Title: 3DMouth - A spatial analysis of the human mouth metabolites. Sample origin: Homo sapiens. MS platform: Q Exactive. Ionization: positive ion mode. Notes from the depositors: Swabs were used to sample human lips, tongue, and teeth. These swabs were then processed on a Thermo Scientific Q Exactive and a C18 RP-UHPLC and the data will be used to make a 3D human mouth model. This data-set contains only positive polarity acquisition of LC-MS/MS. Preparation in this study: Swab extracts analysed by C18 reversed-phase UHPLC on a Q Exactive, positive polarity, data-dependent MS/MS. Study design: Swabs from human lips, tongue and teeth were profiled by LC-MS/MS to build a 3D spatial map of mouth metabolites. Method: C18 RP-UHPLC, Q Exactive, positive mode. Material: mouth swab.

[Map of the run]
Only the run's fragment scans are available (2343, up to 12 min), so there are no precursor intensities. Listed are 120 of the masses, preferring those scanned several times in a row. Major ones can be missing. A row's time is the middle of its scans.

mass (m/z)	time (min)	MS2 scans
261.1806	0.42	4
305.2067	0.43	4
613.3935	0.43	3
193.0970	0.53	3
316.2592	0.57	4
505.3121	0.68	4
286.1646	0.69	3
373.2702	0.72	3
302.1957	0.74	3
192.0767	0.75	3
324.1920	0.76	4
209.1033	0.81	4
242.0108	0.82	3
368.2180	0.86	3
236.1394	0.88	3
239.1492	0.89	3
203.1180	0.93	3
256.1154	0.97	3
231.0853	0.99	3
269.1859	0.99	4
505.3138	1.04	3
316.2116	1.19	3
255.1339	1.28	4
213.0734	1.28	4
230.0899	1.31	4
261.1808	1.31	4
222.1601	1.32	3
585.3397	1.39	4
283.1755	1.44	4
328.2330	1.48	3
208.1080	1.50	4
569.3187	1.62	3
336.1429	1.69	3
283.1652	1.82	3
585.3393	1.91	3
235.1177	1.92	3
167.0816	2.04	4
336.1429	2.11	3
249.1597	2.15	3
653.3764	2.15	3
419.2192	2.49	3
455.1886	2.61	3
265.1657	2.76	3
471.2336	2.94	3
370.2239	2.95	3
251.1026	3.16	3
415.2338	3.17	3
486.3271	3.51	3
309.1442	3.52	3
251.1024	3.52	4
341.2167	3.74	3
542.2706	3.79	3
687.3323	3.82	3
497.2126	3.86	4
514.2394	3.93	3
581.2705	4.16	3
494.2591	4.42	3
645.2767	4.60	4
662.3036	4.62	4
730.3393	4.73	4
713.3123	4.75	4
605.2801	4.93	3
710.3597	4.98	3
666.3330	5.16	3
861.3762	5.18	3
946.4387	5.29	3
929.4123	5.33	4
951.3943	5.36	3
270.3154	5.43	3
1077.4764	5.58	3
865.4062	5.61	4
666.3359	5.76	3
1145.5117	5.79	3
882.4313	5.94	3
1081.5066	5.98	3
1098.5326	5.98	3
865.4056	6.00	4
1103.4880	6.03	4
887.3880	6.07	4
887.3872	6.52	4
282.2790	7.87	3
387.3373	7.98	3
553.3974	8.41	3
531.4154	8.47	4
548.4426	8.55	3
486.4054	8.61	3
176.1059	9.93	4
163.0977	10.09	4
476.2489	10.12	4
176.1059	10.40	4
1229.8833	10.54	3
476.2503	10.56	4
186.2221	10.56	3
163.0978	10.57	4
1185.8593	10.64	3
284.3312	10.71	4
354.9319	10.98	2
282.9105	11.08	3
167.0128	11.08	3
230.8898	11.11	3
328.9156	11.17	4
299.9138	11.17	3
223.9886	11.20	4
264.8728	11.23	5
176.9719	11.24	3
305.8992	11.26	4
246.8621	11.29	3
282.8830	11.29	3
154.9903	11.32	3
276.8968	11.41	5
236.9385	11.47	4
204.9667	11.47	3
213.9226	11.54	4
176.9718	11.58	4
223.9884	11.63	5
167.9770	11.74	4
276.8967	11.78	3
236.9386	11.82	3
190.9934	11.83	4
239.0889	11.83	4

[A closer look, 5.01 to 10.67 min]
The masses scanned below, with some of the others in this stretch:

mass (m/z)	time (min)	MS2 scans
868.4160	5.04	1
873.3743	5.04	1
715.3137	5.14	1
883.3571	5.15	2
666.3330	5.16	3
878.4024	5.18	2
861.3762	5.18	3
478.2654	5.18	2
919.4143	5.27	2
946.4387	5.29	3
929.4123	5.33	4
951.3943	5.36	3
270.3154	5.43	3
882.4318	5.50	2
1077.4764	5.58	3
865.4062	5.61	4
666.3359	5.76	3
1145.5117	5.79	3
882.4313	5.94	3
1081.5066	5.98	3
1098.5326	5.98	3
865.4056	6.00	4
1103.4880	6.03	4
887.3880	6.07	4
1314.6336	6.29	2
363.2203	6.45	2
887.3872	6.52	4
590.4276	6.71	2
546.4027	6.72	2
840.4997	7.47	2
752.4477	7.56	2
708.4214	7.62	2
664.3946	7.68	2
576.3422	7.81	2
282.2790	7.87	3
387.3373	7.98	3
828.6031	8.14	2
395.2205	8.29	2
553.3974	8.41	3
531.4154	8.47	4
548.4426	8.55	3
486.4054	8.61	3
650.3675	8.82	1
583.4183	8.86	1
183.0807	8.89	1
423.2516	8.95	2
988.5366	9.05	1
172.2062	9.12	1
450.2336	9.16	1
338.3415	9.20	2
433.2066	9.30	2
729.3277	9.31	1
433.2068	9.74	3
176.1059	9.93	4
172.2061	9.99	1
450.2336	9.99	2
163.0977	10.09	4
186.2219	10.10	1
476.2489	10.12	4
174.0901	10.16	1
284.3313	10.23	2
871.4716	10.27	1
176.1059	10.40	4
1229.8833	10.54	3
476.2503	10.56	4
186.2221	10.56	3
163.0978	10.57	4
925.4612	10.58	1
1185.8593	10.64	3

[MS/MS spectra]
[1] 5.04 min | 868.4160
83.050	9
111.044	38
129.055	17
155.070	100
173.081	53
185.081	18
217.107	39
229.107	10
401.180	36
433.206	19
Tentative composition C39H66NO20+.
Assigned peaks: m/z 83.050 C5H7O+; m/z 111.044 C6H7O2+; m/z 129.055 C6H9O3+; m/z 173.081 C8H13O4+; m/z 185.081 C9H13O4+; m/z 217.107 C10H17O5+; m/z 229.107 C11H17O5+

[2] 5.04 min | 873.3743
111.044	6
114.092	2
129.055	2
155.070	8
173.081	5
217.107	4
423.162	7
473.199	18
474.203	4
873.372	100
Tentative composition C39H62NaO20+. This ion alone may not settle the call.
Assigned peaks: m/z 111.044 C6H7O2+; m/z 873.372 C39H62NaO20+ precursor

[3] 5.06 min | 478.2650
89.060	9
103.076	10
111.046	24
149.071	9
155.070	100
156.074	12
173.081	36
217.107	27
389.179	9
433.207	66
Ion C22H40NO10+, likely [M+NH4]+ of C22H36O10; structure open. A better scan would help confirm this.
Assigned peaks: m/z 89.060 C4H9O2+; m/z 103.076 C5H11O2+; m/z 111.046 C6H7O2+; m/z 173.081 C8H13O4+; m/z 217.107 C10H17O5+; m/z 389.179 C18H29O9+ loss of C4H11NO; m/z 433.207 C20H33O10+ loss of C2H7N

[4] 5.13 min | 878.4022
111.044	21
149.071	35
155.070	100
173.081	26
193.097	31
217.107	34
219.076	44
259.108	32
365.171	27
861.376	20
Tentative composition C41H60N5O16+.
Assigned peaks: m/z 111.044 C6H7O2+; m/z 149.071 C8H9N2O+; m/z 193.097 C10H13N2O2+; m/z 219.076 C11H11N2O3+; m/z 861.376 C41H57N4O16+ loss of NH3

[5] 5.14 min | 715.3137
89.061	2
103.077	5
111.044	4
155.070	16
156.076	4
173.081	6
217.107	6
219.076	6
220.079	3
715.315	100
Ion C32H52NaO16+, likely [M+Na]+ of C32H52O16; structure open. Class: Carboxylic acids and derivatives. This ion alone may not settle the call.
Assigned peaks: m/z 89.061 C4H9O2+; m/z 103.077 C5H11O2+; m/z 111.044 C6H7O2+; m/z 715.315 C32H52NaO16+ precursor

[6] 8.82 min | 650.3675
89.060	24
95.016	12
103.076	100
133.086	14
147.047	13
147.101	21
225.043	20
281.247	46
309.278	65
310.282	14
By mass alone: 89.060 C4H9O2+.

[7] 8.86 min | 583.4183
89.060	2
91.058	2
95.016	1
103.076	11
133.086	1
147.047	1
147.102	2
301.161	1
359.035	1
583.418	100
Ion C31H60NaO8+, likely [M+Na]+ of C31H60O8; structure open.
Chance of each structure for C31H60O8 [M+Na]+: CCCCCCCCC=CCCCCCCCC(=O)OCCOCCOCCOCCOCCOCCOC (in silico) 19%; none of these 81%
Assigned peaks: m/z 103.076 C5H11O2+; m/z 147.102 C7H15O3+; m/z 583.418 C31H60NaO8+ precursor

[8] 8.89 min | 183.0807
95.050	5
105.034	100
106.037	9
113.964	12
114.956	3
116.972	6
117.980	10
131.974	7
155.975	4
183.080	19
[M+H]+ of C13H10O, probably Benzophenone, O=C(c1ccccc1)c1ccccc1.
Chance of each structure for C13H10O [M+H]+: Benzophenone, O=C(c1ccccc1)c1ccccc1 78%; none of these 22%
Assigned peaks: m/z 95.050 C6H7O+ loss of C7H4; m/z 105.034 C7H5O+ benzoyl; m/z 183.080 C13H11O+ precursor

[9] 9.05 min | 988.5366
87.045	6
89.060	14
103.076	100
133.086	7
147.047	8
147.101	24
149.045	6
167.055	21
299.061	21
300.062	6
By mass alone: 89.060 C4H9O2+, 87.045 C4H7O2+.

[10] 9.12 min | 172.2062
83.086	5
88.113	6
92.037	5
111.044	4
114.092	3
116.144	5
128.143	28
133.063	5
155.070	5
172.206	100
Ion C11H26N+, likely [M+H]+ of C11H25N; structure open. Class: Organonitrogen compounds.
Assigned peaks: m/z 83.086 C6H11+; m/z 88.113 C5H14N+ loss of C6H12; m/z 116.144 C7H18N+ loss of C4H8; m/z 128.143 C8H18N+ loss of C3H8; m/z 172.206 C11H26N+ precursor

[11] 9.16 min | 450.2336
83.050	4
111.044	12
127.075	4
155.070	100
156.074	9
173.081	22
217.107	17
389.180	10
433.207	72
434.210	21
[M+NH4]+ of C20H32O10, probably 1,4,7,14,17,20-hexaoxacyclohexacosane-8,13,21,26-tetrone, O=C1CCCCC(=O)OCCOCCOC(=O)CCCCC(=O)OCCOCCO1. Class: Carboxylic acids and derivatives.
Chance of each structure for C20H32O10 [M+NH4]+: 1,4,7,14,17,20-hexaoxacyclohexacosane-8,13,21,26-tetrone, O=C1CCCCC(=O)OCCOCCOC(=O)CCCCC(=O)OCCOCCO1 74%; none of these 26%
Assigned peaks: m/z 83.050 C5H7O+; m/z 111.044 C6H7O2+; m/z 173.081 C8H13O4+; m/z 217.107 C10H17O5+; m/z 389.180 C18H29O9+ loss of C2H7NO; m/z 433.207 C20H33O10+ loss of NH3

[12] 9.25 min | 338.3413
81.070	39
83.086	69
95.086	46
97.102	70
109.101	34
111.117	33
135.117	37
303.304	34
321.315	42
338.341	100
Ion C22H44NO+, likely [M+H]+ of C22H43NO; structure open. Class: Fatty Acyls.
Assigned peaks: m/z 81.070 C6H9+; m/z 83.086 C6H11+; m/z 95.086 C7H11+; m/z 97.102 C7H13+; m/z 109.101 C8H13+; m/z 111.117 C8H15+; m/z 135.117 C10H15+; m/z 303.304 C22H39+ loss of H2O + NH3; m/z 321.315 C22H41O+ loss of NH3; m/z 338.341 C22H44NO+ precursor

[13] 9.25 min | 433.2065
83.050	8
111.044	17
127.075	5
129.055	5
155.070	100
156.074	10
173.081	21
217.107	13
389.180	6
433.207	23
[M+H]+ of C20H32O10; best candidate, uncertain: 1,4,7,14,17,20-hexaoxacyclohexacosane-8,13,21,26-tetrone, O=C1CCCCC(=O)OCCOCCOC(=O)CCCCC(=O)OCCOCCO1. Class: Carboxylic acids and derivatives.
Chance of each structure for C20H32O10 [M+H]+: 1,4,7,14,17,20-hexaoxacyclohexacosane-8,13,21,26-tetrone, O=C1CCCCC(=O)OCCOCCOC(=O)CCCCC(=O)OCCOCCO1 67%; none of these 33%
Assigned peaks: m/z 83.050 C5H7O+; m/z 111.044 C6H7O2+; m/z 127.075 C7H11O2+; m/z 129.055 C6H9O3+; m/z 173.081 C8H13O4+; m/z 217.107 C10H17O5+; m/z 389.180 C18H29O9+ loss of C2H4O; m/z 433.207 C20H33O10+ precursor

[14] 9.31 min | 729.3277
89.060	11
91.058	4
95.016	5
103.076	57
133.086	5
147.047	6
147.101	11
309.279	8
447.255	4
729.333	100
By mass alone: 89.060 C4H9O2+.

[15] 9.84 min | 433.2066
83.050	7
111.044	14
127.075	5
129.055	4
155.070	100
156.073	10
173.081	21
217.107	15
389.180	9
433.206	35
[M+H]+ of C20H32O10; best candidate, uncertain: 1,4,7,14,17,20-hexaoxacyclohexacosane-8,13,21,26-tetrone, O=C1CCCCC(=O)OCCOCCOC(=O)CCCCC(=O)OCCOCCO1. Class: Carboxylic acids and derivatives.
Chance of each structure for C20H32O10 [M+H]+: 1,4,7,14,17,20-hexaoxacyclohexacosane-8,13,21,26-tetrone, O=C1CCCCC(=O)OCCOCCOC(=O)CCCCC(=O)OCCOCCO1 67%; none of these 33%
Assigned peaks: m/z 83.050 C5H7O+; m/z 111.044 C6H7O2+; m/z 127.075 C7H11O2+; m/z 129.055 C6H9O3+; m/z 173.081 C8H13O4+; m/z 217.107 C10H17O5+; m/z 389.180 C18H29O9+ loss of C2H4O; m/z 433.206 C20H33O10+ precursor

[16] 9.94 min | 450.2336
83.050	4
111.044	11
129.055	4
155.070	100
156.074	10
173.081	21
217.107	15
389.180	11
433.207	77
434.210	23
[M+NH4]+ of C20H32O10, probably 1,4,7,14,17,20-hexaoxacyclohexacosane-8,13,21,26-tetrone, O=C1CCCCC(=O)OCCOCCOC(=O)CCCCC(=O)OCCOCCO1. Class: Carboxylic acids and derivatives.
Chance of each structure for C20H32O10 [M+NH4]+: 1,4,7,14,17,20-hexaoxacyclohexacosane-8,13,21,26-tetrone, O=C1CCCCC(=O)OCCOCCOC(=O)CCCCC(=O)OCCOCCO1 74%; none of these 26%
Assigned peaks: m/z 83.050 C5H7O+; m/z 111.044 C6H7O2+; m/z 173.081 C8H13O4+; m/z 217.107 C10H17O5+; m/z 389.180 C18H29O9+ loss of C2H7NO; m/z 433.207 C20H33O10+ loss of NH3

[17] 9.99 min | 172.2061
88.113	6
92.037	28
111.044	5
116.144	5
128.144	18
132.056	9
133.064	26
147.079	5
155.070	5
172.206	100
Tentative composition C11H26N+. This spectrum alone may not be enough to confirm it.

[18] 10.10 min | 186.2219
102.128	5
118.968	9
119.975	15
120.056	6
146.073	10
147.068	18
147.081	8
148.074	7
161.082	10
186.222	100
Tentative composition C12H28N+. May be an in-source fragment.

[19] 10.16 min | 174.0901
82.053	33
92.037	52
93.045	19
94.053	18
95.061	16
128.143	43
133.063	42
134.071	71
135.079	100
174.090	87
Unassigned.

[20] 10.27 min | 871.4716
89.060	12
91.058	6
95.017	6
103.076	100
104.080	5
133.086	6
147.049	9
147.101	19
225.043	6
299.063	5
By mass alone: 89.060 C4H9O2+.

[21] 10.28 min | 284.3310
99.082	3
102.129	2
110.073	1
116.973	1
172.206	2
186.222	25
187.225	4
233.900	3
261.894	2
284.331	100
Tentative composition C19H42N+. A better scan would help confirm this.
Assigned peaks: m/z 102.129 C6H16N+ loss of C13H26; m/z 172.206 C11H26N+ loss of C8H16; m/z 186.222 C12H28N+ loss of C7H14; m/z 284.331 C19H42N+ precursor

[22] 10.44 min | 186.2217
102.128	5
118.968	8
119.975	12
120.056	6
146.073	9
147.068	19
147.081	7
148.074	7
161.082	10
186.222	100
Tentative composition C12H28N+. May be an in-source fragment.

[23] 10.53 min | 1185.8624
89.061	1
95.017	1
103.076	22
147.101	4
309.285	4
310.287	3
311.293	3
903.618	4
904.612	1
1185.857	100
Tentative composition C64H122NaO17+.
Assigned peaks: m/z 103.076 C5H11O2+; m/z 147.101 C7H15O3+; m/z 311.293 C20H39O2+; m/z 903.618 C45H91O17+; m/z 1185.857 C64H122NaO17+ precursor

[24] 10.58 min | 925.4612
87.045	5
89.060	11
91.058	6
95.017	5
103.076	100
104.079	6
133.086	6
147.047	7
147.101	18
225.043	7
By mass alone: 89.060 C4H9O2+, 87.045 C4H7O2+.

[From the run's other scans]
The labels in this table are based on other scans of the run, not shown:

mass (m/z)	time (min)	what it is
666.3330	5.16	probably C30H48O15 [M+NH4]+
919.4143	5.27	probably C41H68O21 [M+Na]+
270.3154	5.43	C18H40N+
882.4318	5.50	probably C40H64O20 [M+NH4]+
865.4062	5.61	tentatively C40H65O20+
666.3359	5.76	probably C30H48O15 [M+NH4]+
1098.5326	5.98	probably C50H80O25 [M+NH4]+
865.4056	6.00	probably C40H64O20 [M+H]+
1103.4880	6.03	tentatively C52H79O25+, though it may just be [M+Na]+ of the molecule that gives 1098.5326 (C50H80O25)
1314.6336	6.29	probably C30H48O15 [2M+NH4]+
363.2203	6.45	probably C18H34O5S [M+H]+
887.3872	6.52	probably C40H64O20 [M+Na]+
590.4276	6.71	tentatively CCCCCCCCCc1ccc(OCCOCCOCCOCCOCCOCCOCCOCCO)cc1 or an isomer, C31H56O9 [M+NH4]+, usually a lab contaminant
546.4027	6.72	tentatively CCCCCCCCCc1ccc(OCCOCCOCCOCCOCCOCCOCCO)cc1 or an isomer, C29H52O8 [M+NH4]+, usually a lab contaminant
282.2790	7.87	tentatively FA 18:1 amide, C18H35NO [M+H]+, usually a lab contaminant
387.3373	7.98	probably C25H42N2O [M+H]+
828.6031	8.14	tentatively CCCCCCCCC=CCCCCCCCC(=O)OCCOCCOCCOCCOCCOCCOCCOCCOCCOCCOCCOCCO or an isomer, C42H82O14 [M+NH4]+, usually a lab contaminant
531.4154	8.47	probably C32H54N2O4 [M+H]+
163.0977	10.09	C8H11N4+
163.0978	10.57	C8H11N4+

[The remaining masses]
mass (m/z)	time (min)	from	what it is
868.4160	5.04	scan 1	tentatively C39H66NO20+
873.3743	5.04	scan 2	tentatively C39H62NaO20+
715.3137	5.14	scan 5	probably C32H52O16 [M+Na]+
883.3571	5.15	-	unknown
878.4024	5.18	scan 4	tentatively C41H60N5O16+
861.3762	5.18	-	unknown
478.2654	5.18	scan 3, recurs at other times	probably C22H36O10 [M+NH4]+ (perhaps background, or a peak's tail)
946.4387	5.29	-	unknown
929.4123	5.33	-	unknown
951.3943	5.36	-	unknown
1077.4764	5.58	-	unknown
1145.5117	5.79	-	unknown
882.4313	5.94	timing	probably [M+NH4]+ of the molecule that gives 865.4056 (C40H64O20)
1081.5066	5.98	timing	probably [M+H]+ of the molecule that gives 1098.5326 (C50H80O25)
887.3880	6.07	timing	probably [M+Na]+ of the molecule that gives 865.4056 (C40H64O20)
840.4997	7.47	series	probably an ethoxylated polymer, one of a series 44.026 Da apart in neutral mass
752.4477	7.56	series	probably an ethoxylated polymer, one of a series 44.026 Da apart in neutral mass
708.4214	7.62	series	probably an ethoxylated polymer, one of a series 44.026 Da apart in neutral mass
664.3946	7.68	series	probably an ethoxylated polymer, one of a series 44.026 Da apart in neutral mass
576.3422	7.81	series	probably an ethoxylated polymer, one of a series 44.026 Da apart in neutral mass
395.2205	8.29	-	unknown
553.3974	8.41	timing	probably [M+Na]+ of the molecule that gives 531.4154 (C32H54N2O4)
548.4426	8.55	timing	probably [M+NH4]+ of the molecule that gives 531.4154 (C32H54N2O4)
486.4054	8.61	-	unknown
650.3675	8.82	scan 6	unknown
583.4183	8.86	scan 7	probably C31H60O8 [M+Na]+
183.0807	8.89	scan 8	likely Benzophenone, C13H10O [M+H]+, usually a lab contaminant
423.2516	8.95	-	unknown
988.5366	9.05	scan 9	unknown
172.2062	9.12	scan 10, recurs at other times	probably C11H25N [M+H]+ (perhaps background, or a peak's tail)
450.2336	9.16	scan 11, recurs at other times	likely 1,4,7,14,17,20-hexaoxacyclohexacosane-8,13,21,26-tetrone, C20H32O10 [M+NH4]+, usually a lab contaminant (perhaps background, or a peak's tail)
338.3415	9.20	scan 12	probably C22H43NO [M+H]+
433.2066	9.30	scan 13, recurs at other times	tentatively 1,4,7,14,17,20-hexaoxacyclohexacosane-8,13,21,26-tetrone, C20H32O10 [M+H]+, usually a lab contaminant (perhaps background, or a peak's tail)
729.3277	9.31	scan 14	unknown
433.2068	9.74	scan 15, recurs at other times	tentatively 1,4,7,14,17,20-hexaoxacyclohexacosane-8,13,21,26-tetrone, C20H32O10 [M+H]+, usually a lab contaminant (perhaps background, or a peak's tail)
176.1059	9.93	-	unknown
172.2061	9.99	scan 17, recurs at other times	tentatively C11H26N+ (perhaps background, or a peak's tail)
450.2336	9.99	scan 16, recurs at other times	likely 1,4,7,14,17,20-hexaoxacyclohexacosane-8,13,21,26-tetrone, C20H32O10 [M+NH4]+, usually a lab contaminant (perhaps background, or a peak's tail)
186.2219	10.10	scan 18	tentatively C12H28N+
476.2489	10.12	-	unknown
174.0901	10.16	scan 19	unknown
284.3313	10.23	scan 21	tentatively C19H42N+
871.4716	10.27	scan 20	unknown
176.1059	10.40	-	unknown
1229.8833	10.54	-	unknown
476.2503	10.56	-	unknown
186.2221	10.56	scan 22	tentatively C12H28N+
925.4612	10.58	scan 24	unknown
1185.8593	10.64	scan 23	tentatively C64H122NaO17+

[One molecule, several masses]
- At 5.98 min, 2 masses probably come from one molecule, C50H80O25: 1098.5326 [M+NH4]+ and 1081.5066 [M+H]+.
- At 6.00 min, 3 masses probably come from one molecule, C40H64O20: 865.4056 [M+H]+, 887.3880 [M+Na]+ and 882.4313 [M+NH4]+.
- At 8.47 min, 3 masses probably come from one molecule, C32H54N2O4: 531.4154 [M+H]+, 553.3974 [M+Na]+ and 548.4426 [M+NH4]+.